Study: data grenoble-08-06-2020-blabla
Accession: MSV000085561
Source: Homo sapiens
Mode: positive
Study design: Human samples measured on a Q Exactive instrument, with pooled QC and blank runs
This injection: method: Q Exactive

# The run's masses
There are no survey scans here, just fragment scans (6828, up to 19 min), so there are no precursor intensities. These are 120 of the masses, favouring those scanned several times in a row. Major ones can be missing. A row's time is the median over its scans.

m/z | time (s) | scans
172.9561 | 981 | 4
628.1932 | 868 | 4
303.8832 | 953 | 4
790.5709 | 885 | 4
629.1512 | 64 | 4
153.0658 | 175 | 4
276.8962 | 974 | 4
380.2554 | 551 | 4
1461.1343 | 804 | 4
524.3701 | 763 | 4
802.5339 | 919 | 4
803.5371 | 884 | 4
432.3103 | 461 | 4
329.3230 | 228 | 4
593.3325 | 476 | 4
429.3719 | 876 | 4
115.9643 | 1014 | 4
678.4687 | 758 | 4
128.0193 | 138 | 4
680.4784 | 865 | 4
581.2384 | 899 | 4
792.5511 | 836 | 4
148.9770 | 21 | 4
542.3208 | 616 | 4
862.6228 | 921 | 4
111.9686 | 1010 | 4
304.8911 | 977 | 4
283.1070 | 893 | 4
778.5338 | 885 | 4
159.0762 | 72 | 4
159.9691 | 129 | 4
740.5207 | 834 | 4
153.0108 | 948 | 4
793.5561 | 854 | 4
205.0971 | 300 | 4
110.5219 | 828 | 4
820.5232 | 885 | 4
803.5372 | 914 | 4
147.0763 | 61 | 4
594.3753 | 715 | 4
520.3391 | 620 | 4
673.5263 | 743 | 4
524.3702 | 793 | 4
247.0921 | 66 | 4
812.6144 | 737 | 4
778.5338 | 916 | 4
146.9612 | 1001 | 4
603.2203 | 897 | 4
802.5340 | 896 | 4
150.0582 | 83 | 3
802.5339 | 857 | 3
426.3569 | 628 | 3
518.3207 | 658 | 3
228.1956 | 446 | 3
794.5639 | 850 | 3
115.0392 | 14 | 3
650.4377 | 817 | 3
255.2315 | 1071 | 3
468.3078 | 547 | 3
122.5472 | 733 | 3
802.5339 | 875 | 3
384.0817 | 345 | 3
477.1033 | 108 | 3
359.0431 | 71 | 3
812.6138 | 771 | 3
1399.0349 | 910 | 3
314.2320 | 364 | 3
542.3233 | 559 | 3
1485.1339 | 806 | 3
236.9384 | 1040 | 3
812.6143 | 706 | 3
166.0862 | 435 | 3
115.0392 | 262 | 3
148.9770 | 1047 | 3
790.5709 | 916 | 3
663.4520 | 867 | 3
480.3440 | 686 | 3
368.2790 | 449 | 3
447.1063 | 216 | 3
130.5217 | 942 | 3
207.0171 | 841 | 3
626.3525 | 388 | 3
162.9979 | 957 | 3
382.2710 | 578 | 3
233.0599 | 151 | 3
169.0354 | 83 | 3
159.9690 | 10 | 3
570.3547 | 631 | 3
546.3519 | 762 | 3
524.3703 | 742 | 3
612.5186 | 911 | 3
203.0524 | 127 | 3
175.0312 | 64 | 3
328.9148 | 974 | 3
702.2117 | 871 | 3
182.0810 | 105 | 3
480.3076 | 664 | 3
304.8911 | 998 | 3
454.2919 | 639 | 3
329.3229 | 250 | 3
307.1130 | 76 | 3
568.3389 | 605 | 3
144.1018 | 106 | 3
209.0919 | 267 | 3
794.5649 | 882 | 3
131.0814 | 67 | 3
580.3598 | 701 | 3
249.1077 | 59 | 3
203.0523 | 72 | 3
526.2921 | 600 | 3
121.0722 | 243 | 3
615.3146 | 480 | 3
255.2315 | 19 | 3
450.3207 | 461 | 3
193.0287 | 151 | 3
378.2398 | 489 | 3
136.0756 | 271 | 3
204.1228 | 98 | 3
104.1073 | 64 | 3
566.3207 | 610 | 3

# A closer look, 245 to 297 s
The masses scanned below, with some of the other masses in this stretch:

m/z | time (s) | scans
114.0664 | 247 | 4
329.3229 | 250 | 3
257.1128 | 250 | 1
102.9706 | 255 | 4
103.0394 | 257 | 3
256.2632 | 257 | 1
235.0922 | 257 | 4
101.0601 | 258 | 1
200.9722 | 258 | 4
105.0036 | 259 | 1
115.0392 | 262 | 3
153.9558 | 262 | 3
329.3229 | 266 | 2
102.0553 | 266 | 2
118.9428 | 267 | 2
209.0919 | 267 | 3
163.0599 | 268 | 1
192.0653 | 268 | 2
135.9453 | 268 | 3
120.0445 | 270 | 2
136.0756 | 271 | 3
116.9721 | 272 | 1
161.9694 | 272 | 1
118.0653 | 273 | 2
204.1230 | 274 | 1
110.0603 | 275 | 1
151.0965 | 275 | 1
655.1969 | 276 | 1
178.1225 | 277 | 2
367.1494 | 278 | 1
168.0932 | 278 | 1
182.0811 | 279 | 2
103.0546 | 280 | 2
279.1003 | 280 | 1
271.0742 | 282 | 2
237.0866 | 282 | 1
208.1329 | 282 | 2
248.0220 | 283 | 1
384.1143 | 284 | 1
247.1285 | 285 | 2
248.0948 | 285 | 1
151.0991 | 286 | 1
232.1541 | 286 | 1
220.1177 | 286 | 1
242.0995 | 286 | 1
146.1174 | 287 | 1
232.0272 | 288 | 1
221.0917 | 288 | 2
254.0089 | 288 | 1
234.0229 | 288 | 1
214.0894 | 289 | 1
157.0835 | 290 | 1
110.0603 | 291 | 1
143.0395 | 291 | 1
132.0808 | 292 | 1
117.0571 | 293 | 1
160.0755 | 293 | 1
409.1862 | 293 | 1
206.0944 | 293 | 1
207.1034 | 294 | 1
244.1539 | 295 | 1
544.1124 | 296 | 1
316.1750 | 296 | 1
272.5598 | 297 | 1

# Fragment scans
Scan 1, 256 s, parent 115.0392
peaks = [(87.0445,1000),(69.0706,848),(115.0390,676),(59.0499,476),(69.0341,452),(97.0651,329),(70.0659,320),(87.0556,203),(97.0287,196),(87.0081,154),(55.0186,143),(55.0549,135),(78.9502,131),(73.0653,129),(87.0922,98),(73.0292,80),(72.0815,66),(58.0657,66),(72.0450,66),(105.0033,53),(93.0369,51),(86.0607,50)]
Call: Mass differences fit H2O to 97.0287, CO to 87.0445, C2H4 to 87.0081, CH2O2 to 69.0341. Low-mass fragments fit 97.0287 C5H5O2+, 87.0445 C4H7O2+, 87.0081 C3H3O3+, 69.0341 C4H5O+. No formula scored well. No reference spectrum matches.

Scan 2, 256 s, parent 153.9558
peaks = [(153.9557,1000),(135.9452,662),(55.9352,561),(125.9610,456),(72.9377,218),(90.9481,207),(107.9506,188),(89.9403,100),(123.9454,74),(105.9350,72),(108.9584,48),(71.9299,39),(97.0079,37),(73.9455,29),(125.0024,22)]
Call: Likely iron adduct ion: FeC2H5NO2Na+.

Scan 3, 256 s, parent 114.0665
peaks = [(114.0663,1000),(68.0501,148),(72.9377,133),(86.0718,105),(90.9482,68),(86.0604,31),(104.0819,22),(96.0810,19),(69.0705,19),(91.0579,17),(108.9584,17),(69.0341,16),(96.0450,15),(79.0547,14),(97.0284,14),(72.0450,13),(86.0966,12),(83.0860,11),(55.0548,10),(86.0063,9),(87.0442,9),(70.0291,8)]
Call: Tentative composition C4H8N3O+.

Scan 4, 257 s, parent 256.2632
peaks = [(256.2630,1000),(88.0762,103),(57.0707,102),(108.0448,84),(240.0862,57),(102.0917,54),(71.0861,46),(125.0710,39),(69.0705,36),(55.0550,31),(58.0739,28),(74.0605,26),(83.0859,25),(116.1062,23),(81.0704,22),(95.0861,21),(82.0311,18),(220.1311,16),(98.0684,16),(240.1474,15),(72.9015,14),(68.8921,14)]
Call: [M+H]+ of C16H33NO; a weak lead is Palmitamide, CCCCCCCCCCCCCCCC(N)=O or something close to it.
Peaks: 256.2630: C16H34NO+ (precursor); 116.1062: C6H14NO+ (loss of C10H20); 102.0917: C5H12NO+ (loss of C11H22); 95.0861: C7H11+; 88.0762: C4H10NO+ (loss of C12H24); 83.0859: C6H11+ (loss of C10H23NO); 81.0704: C6H9+; 74.0605: C3H8NO+ (loss of C13H26); 71.0861: C5H11+ (loss of C11H23NO); 69.0705: C5H9+ (loss of C11H25NO); 57.0707: C4H9+ (loss of C12H25NO); 55.0550: C4H7+

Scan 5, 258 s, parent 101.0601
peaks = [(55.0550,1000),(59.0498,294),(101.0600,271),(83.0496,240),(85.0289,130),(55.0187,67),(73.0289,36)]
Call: Likely formula C5H8O2 ([M+H]+, ion C5H9O2+). Likely class: Lactones.
Peaks: 101.0600: C5H9O2+ (precursor); 85.0289: C4H5O2+ (loss of CH4); 83.0496: C5H7O+ (loss of H2O); 59.0498: C3H7O+ (loss of C2H2O); 55.0550: C4H7+ (loss of CH2O2); 55.0187: C3H3O+ (loss of C2H6O)
Structure candidates for C5H8O2 [M+H]+, most likely first: 38% 5-valerolactone, O=C1CCCCO1; 7% 2(3H)-Furanone, dihydro-3-methyl-, (R)-, CC1CCOC1=O; 6% Acetylacetone, CC(=O)CC(C)=O; 6% CCC(=O)C(C)=O; 5% Gamma-Valerolactone, CC1CCC(=O)O1; 38% not listed

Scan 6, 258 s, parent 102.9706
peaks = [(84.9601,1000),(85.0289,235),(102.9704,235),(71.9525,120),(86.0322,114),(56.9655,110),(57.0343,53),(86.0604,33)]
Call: Mass differences fit H2O to 84.9601, CH2O2 to 56.9655. No formula scored well. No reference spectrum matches.

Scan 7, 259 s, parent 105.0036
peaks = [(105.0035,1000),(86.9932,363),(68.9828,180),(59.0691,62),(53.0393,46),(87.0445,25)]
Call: Mass differences fit H2O to 86.9932, 2 H2O to 68.9828. No formula scored well. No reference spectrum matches.

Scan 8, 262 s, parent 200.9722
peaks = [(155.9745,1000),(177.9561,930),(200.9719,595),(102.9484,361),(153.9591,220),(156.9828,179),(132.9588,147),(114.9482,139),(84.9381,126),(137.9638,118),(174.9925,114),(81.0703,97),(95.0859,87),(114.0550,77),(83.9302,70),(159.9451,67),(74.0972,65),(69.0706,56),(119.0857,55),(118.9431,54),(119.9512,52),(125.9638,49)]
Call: Reads as inorganic or metal-containing ion.

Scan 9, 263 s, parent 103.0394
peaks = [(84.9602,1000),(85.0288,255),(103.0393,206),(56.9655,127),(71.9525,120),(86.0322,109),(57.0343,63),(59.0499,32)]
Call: Mass differences fit H2O to 85.0288. Low-mass fragments fit 85.0288 C4H5O2+. No formula scored well. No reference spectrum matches.

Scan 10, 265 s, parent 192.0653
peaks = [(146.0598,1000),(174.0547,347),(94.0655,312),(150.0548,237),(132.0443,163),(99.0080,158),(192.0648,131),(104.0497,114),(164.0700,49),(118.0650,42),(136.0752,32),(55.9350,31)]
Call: Likely formula C10H9NO3 ([M+H]+, ion C10H10NO3+).
Peaks: 192.0648: C10H10NO3+ (precursor); 174.0547: C10H8NO2+ (loss of H2O); 164.0700: C9H10NO2+ (loss of CO); 150.0548: C8H8NO2+ (loss of C2H2O); 146.0598: C9H8NO+ (loss of CH2O2); 132.0443: C8H6NO+ (loss of C2H4O2); 118.0650: C8H8N+ (loss of C2H2O3); 104.0497: C7H6N+ (loss of C3H4O3); 99.0080: C4H3O3+ (loss of C6H7N); 94.0655: C6H8N+ (loss of C4H2O3)

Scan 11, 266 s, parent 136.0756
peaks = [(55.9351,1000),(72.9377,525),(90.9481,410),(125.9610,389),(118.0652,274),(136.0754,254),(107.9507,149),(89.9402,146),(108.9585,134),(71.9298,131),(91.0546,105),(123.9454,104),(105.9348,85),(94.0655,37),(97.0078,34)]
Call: Tentative composition C8H10NO+. May be an in-source fragment. Some main peaks are unassigned, so the spectrum may be mixed.

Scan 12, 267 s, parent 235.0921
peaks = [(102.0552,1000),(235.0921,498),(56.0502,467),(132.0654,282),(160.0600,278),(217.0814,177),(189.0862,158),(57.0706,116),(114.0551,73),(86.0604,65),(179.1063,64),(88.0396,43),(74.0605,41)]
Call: Likely Ethylenediaminetriacetic acid, O=C(O)CNCCN(CC(=O)O)CC(=O)O (C8H14N2O6, [M+H]+). Likely class: Carboxylic acids and derivatives.
Peaks: 235.0921: C8H15N2O6+ (precursor); 217.0814: C8H13N2O5+ (loss of H2O); 160.0600: C6H10NO4+ (loss of C2H5NO2); 132.0654: C5H10NO3+ (loss of C3H5NO3); 114.0551: C5H8NO2+ (loss of C3H7NO4); 102.0552: C4H8NO2+ (loss of C4H7NO4); 88.0396: C3H6NO2+ (loss of C5H9NO4); 86.0604: C4H8NO+ (loss of C4H7NO5); 74.0605: C3H8NO+ (loss of C5H7NO5); 57.0706: C4H9+ (loss of C4H6N2O6); 56.0502: C3H6N+ (loss of C5H9NO6)
Structure candidates for C8H14N2O6 [M+H]+, most likely first: 70% Ethylenediaminetriacetic acid, O=C(O)CNCCN(CC(=O)O)CC(=O)O; 30% not listed

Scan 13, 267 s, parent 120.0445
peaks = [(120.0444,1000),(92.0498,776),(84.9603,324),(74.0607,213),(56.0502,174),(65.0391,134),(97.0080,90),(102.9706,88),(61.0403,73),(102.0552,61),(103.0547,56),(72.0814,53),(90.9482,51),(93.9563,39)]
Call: Likely 2-Aminobenzoic acid, Nc1ccccc1C(=O)O (C7H7NO2, [M+H-H2O]+).
Peaks: 120.0444: C7H6NO+ (precursor); 92.0498: C6H6N+ (loss of CO); 65.0391: C5H5+ (loss of C2HNO)
Structure candidates for C7H7NO2 [M+H-H2O]+, most likely first: 82% 2-Aminobenzoic acid, Nc1ccccc1C(=O)O; 18% not listed

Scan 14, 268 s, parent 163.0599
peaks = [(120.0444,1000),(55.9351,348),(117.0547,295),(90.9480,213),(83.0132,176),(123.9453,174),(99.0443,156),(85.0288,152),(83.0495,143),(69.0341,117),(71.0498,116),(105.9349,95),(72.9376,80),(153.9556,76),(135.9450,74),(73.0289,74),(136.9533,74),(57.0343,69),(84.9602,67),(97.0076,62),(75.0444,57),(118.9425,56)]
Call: Tentative composition C6H11O5+. Some main peaks are unassigned, so the spectrum may be mixed.

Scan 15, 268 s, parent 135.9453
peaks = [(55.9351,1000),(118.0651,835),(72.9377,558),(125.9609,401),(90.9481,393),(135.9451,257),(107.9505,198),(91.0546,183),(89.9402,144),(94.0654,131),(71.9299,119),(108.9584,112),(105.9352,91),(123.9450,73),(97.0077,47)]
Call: Reads as inorganic or metal-containing ion.

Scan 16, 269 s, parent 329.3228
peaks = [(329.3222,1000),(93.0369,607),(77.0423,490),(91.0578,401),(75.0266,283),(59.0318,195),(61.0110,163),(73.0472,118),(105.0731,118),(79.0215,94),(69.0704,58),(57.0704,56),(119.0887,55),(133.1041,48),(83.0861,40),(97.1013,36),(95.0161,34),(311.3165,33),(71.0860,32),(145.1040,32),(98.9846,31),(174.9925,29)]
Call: Low-mass fragments fit 97.1013 C7H13+, 83.0861 C6H11+, 71.0860 C5H11+, 69.0704 C5H9+, 57.0704 C4H9+. No formula scored well. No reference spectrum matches.

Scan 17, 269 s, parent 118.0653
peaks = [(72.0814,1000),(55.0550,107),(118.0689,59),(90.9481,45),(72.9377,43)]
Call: Tentative composition C8H8N+. Some main peaks are unassigned, so the spectrum may be mixed.

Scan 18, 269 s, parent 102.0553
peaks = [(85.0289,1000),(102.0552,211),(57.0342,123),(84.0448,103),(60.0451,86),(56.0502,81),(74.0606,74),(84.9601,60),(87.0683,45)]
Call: Likely formula C4H7NO2 ([M+H]+, ion C4H8NO2+).
Peaks: 102.0552: C4H8NO2+ (precursor); 85.0289: C4H5O2+ (loss of NH3); 84.0448: C4H6NO+ (loss of H2O); 74.0606: C3H8NO+ (loss of CO); 60.0451: C2H6NO+ (loss of C2H2O); 57.0342: C3H5O+ (loss of CH3NO); 56.0502: C3H6N+ (loss of CH2O2)
Structure candidates for C4H7NO2 [M+H]+, most likely first: 26% Acetoacetamide, CC(=O)CC(N)=O; 74% not listed

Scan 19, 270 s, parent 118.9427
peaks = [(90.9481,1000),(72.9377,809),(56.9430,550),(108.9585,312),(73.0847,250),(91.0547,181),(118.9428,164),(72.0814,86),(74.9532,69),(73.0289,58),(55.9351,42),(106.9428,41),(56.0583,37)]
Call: Reads as inorganic or metal-containing ion.

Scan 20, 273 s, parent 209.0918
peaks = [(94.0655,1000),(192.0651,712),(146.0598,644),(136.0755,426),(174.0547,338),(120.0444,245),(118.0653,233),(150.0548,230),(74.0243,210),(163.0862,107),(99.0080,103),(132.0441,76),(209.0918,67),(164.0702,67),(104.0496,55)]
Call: Putatively Kynurenine (C10H12N2O3, [M+H]+): Nc1ccccc1C(=O)CC(N)C(=O)O. (Organooxygen compounds).
Peaks: 209.0918: C10H13N2O3+ (precursor); 192.0651: C10H10NO3+ (loss of NH3); 174.0547: C10H8NO2+ (loss of H2O + NH3); 164.0702: C9H10NO2+ (loss of CH3NO); 163.0862: C9H11N2O+ (loss of CH2O2); 150.0548: C8H8NO2+ (loss of C2H5NO); 146.0598: C9H8NO+ (loss of CH5NO2); 136.0755: C8H10NO+ (loss of C2H3NO2); 132.0441: C8H6NO+ (loss of C2H7NO2); 120.0444: C7H6NO+ (loss of C3H7NO2); 118.0653: C8H8N+ (loss of C2H5NO3); 104.0496: C7H6N+ (loss of C3H7NO3); 99.0080: C4H3O3+ (loss of C6H10N2); 94.0655: C6H8N+ (loss of C4H5NO3); 74.0243: C2H4NO2+ (loss of C8H9NO)

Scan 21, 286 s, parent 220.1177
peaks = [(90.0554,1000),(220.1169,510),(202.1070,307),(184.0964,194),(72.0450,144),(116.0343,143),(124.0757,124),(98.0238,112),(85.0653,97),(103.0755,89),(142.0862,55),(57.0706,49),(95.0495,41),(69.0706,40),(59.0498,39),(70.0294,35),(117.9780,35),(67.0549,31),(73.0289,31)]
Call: Level 2: pantothenic acid | C9H17NO5 | [M+H]+ | C(=O)(NCCC(=O)O)C(O)C(C)(C)CO. Belongs to Organooxygen compounds.
Peaks: 220.1169: C9H18NO5+ (precursor); 202.1070: C9H16NO4+ (loss of H2O); 184.0964: C9H14NO3+ (loss of 2 H2O); 142.0862: C7H12NO2+ (loss of C2H6O3); 124.0757: C7H10NO+; 116.0343: C4H6NO3+ (loss of C5H12O2); 103.0755: C5H11O2+ (loss of C4H7NO3); 98.0238: C4H4NO2+; 95.0495: C6H7O+; 90.0554: C3H8NO2+ (loss of C6H10O3); 85.0653: C5H9O+ (loss of C4H9NO4); 73.0289: C3H5O2+ (loss of C6H13NO3); 72.0450: C3H6NO+ (loss of C6H12O4); 70.0294: C3H4NO+ (loss of C6H14O4); 69.0706: C5H9+ (loss of C4H9NO5); 67.0549: C5H7+ (loss of C4H11NO5); 59.0498: C3H7O+ (loss of C6H11NO4); 57.0706: C4H9+ (loss of C5H9NO5)

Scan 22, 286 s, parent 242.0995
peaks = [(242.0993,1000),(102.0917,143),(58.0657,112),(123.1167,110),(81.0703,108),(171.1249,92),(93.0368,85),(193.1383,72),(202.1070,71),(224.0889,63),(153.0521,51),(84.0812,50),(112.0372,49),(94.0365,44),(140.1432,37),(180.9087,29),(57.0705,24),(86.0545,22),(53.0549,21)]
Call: Appears at about the same time as scan 21, and together they fit one molecule, C9H17NO5, as [M+H]+ there and [M+Na]+ here. The ion is then C9H17NNaO5+.
Peaks: 242.0993: C9H17NNaO5+ (precursor); 224.0889: C9H15NNaO4+ (loss of H2O); 202.1070: C9H16NO4+ (loss of HNaO); 153.0521: C6H10NaO3+ (loss of C3H7NO2); 112.0372: C3H7NNaO2+ (loss of C6H10O3); 102.0917: C5H12NO+ (loss of C4H5NaO4); 84.0812: C5H10N+ (loss of C4H7NaO5); 81.0703: C6H9+ (loss of C3H8NNaO5); 58.0657: C3H8N+ (loss of C6H9NaO5); 57.0705: C4H9+ (loss of C5H8NNaO5)
Structure candidates for C9H17NO5 [M+Na]+, most likely first: 27% pantothenic acid, CC(C)(CO)C(O)C(=O)NCCC(=O)O; 4% CC(C=O)(CO)C(O)C(=O)NCCCO; 3% [(3S)-3,4-dihydroxyoxan-2-yl]methyl N,N-dimethylcarbamate, CN(C)C(=O)OCC1OCCC(O)C1O; 66% not listed

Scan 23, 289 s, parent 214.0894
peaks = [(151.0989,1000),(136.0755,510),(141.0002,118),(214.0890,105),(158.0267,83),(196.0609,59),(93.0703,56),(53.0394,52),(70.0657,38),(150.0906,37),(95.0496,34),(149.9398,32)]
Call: Likely formula C10H15NO2S ([M+H]+, ion C10H16NO2S+). Likely class: Pyridines and derivatives.
Peaks: 214.0890: C10H16NO2S+ (precursor); 158.0267: C6H8NO2S+ (loss of C4H8); 151.0989: C9H13NO+•; 141.0002: C6H5O2S+ (loss of C4H11N); 136.0755: C8H10NO+ (loss of C2H6OS); 93.0703: C7H9+ (loss of C3H7NO2S); 53.0394: C4H5+ (loss of C6H11NO2S)
Structure candidates for C10H15NO2S [M+H]+, most likely first: 45% 4-methoxy-3,5-dimethyl-2-(methylsulfinylmethyl)pyridine, COc1c(C)cnc(CS(C)=O)c1C; 55% not listed

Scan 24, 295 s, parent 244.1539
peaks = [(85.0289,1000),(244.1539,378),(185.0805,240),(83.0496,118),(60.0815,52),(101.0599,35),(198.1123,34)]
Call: The ion is C12H22NO4+. Likely class: Fatty Acyls.
Peaks: 244.1539: C12H22NO4+ (precursor); 185.0805: C9H13O4+ (loss of C3H9N); 85.0289: C4H5O2+ (loss of C8H17NO2); 83.0496: C5H7O+ (loss of C7H15NO3); 60.0815: C3H10N+ (loss of C9H12O4)

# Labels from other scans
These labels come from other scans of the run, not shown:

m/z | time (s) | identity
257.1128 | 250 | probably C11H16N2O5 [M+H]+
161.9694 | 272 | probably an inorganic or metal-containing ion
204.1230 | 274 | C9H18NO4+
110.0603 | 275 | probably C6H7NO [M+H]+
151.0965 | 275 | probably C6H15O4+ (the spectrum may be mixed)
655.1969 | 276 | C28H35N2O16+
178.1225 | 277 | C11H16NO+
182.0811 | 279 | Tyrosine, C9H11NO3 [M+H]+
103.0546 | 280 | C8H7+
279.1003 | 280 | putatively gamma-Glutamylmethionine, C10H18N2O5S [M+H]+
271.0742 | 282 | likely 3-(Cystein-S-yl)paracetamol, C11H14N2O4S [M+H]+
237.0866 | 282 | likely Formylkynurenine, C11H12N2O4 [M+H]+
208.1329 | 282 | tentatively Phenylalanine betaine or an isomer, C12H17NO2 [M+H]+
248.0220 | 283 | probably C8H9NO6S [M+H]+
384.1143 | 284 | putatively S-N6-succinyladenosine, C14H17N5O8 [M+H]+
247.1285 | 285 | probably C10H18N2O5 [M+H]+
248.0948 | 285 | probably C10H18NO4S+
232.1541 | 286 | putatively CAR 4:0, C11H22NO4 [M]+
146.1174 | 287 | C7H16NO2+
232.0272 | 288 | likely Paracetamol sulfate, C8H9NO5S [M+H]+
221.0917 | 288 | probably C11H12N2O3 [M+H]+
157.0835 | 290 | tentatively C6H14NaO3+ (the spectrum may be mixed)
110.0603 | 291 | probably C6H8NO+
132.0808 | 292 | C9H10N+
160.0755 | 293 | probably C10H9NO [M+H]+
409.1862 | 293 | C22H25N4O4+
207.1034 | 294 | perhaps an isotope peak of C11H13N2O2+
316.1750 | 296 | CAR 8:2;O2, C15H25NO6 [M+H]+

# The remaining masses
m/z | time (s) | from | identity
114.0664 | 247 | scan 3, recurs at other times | tentatively C4H8N3O+ (perhaps background, or a peak's tail)
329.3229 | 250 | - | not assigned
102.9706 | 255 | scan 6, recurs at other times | not assigned (perhaps background, or a peak's tail)
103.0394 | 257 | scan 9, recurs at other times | not assigned (perhaps background, or a peak's tail)
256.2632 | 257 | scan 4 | tentatively Palmitamide or an isomer, C16H33NO [M+H]+, usually a lab contaminant
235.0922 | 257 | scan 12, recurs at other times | likely Ethylenediaminetriacetic acid, C8H14N2O6 [M+H]+ (perhaps background, or a peak's tail)
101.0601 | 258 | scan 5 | probably C5H8O2 [M+H]+
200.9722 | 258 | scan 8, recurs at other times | probably an inorganic or metal-containing ion (perhaps background, or a peak's tail)
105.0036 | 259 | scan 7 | not assigned
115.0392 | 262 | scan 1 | not assigned
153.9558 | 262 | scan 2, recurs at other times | probably an iron adduct ion (perhaps background, or a peak's tail)
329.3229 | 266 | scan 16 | not assigned
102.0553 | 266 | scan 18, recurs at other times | probably C4H7NO2 [M+H]+ (perhaps background, or a peak's tail)
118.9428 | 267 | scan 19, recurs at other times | probably an inorganic or metal-containing ion (perhaps background, or a peak's tail)
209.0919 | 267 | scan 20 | putatively Kynurenine, C10H12N2O3 [M+H]+
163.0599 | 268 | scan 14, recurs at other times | tentatively C6H11O5+ (the spectrum may be mixed) (perhaps background, or a peak's tail)
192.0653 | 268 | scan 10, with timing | probably [M+H-NH3]+ of the molecule that gives 209.0919 (putatively Kynurenine)
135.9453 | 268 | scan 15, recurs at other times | probably an inorganic or metal-containing ion (perhaps background, or a peak's tail)
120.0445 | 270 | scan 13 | likely 2-Aminobenzoic acid, C7H7NO2 [M+H-H2O]+
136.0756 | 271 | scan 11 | tentatively C8H10NO+ (the spectrum may be mixed)
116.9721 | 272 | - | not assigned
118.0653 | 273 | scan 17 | tentatively C8H8N+ (the spectrum may be mixed)
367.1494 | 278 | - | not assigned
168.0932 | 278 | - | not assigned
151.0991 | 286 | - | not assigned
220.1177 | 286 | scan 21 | putatively pantothenic acid, C9H17NO5 [M+H]+
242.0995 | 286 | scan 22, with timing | probably [M+Na]+ of the molecule that gives 220.1177 (putatively pantothenic acid)
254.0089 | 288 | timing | probably [M+Na]+ of the molecule that gives 232.0272 (likely Paracetamol sulfate)
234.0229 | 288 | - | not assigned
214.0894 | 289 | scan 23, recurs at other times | probably C10H15NO2S [M+H]+ (perhaps background, or a peak's tail)
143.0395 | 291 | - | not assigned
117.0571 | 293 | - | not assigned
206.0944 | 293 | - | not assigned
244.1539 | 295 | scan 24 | C12H22NO4+
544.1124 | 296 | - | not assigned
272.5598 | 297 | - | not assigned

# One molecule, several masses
- At 267 s, 2 masses probably come from one molecule, putatively Kynurenine (C10H12N2O3): 209.0919 [M+H]+ and 192.0653 [M+H-NH3]+.
- At 286 s, 2 masses probably come from one molecule, putatively pantothenic acid (C9H17NO5): 220.1177 [M+H]+ and 242.0995 [M+Na]+.
- At 288 s, 2 masses probably come from one molecule, likely Paracetamol sulfate (C8H9NO5S): 232.0272 [M+H]+ and 254.0089 [M+Na]+.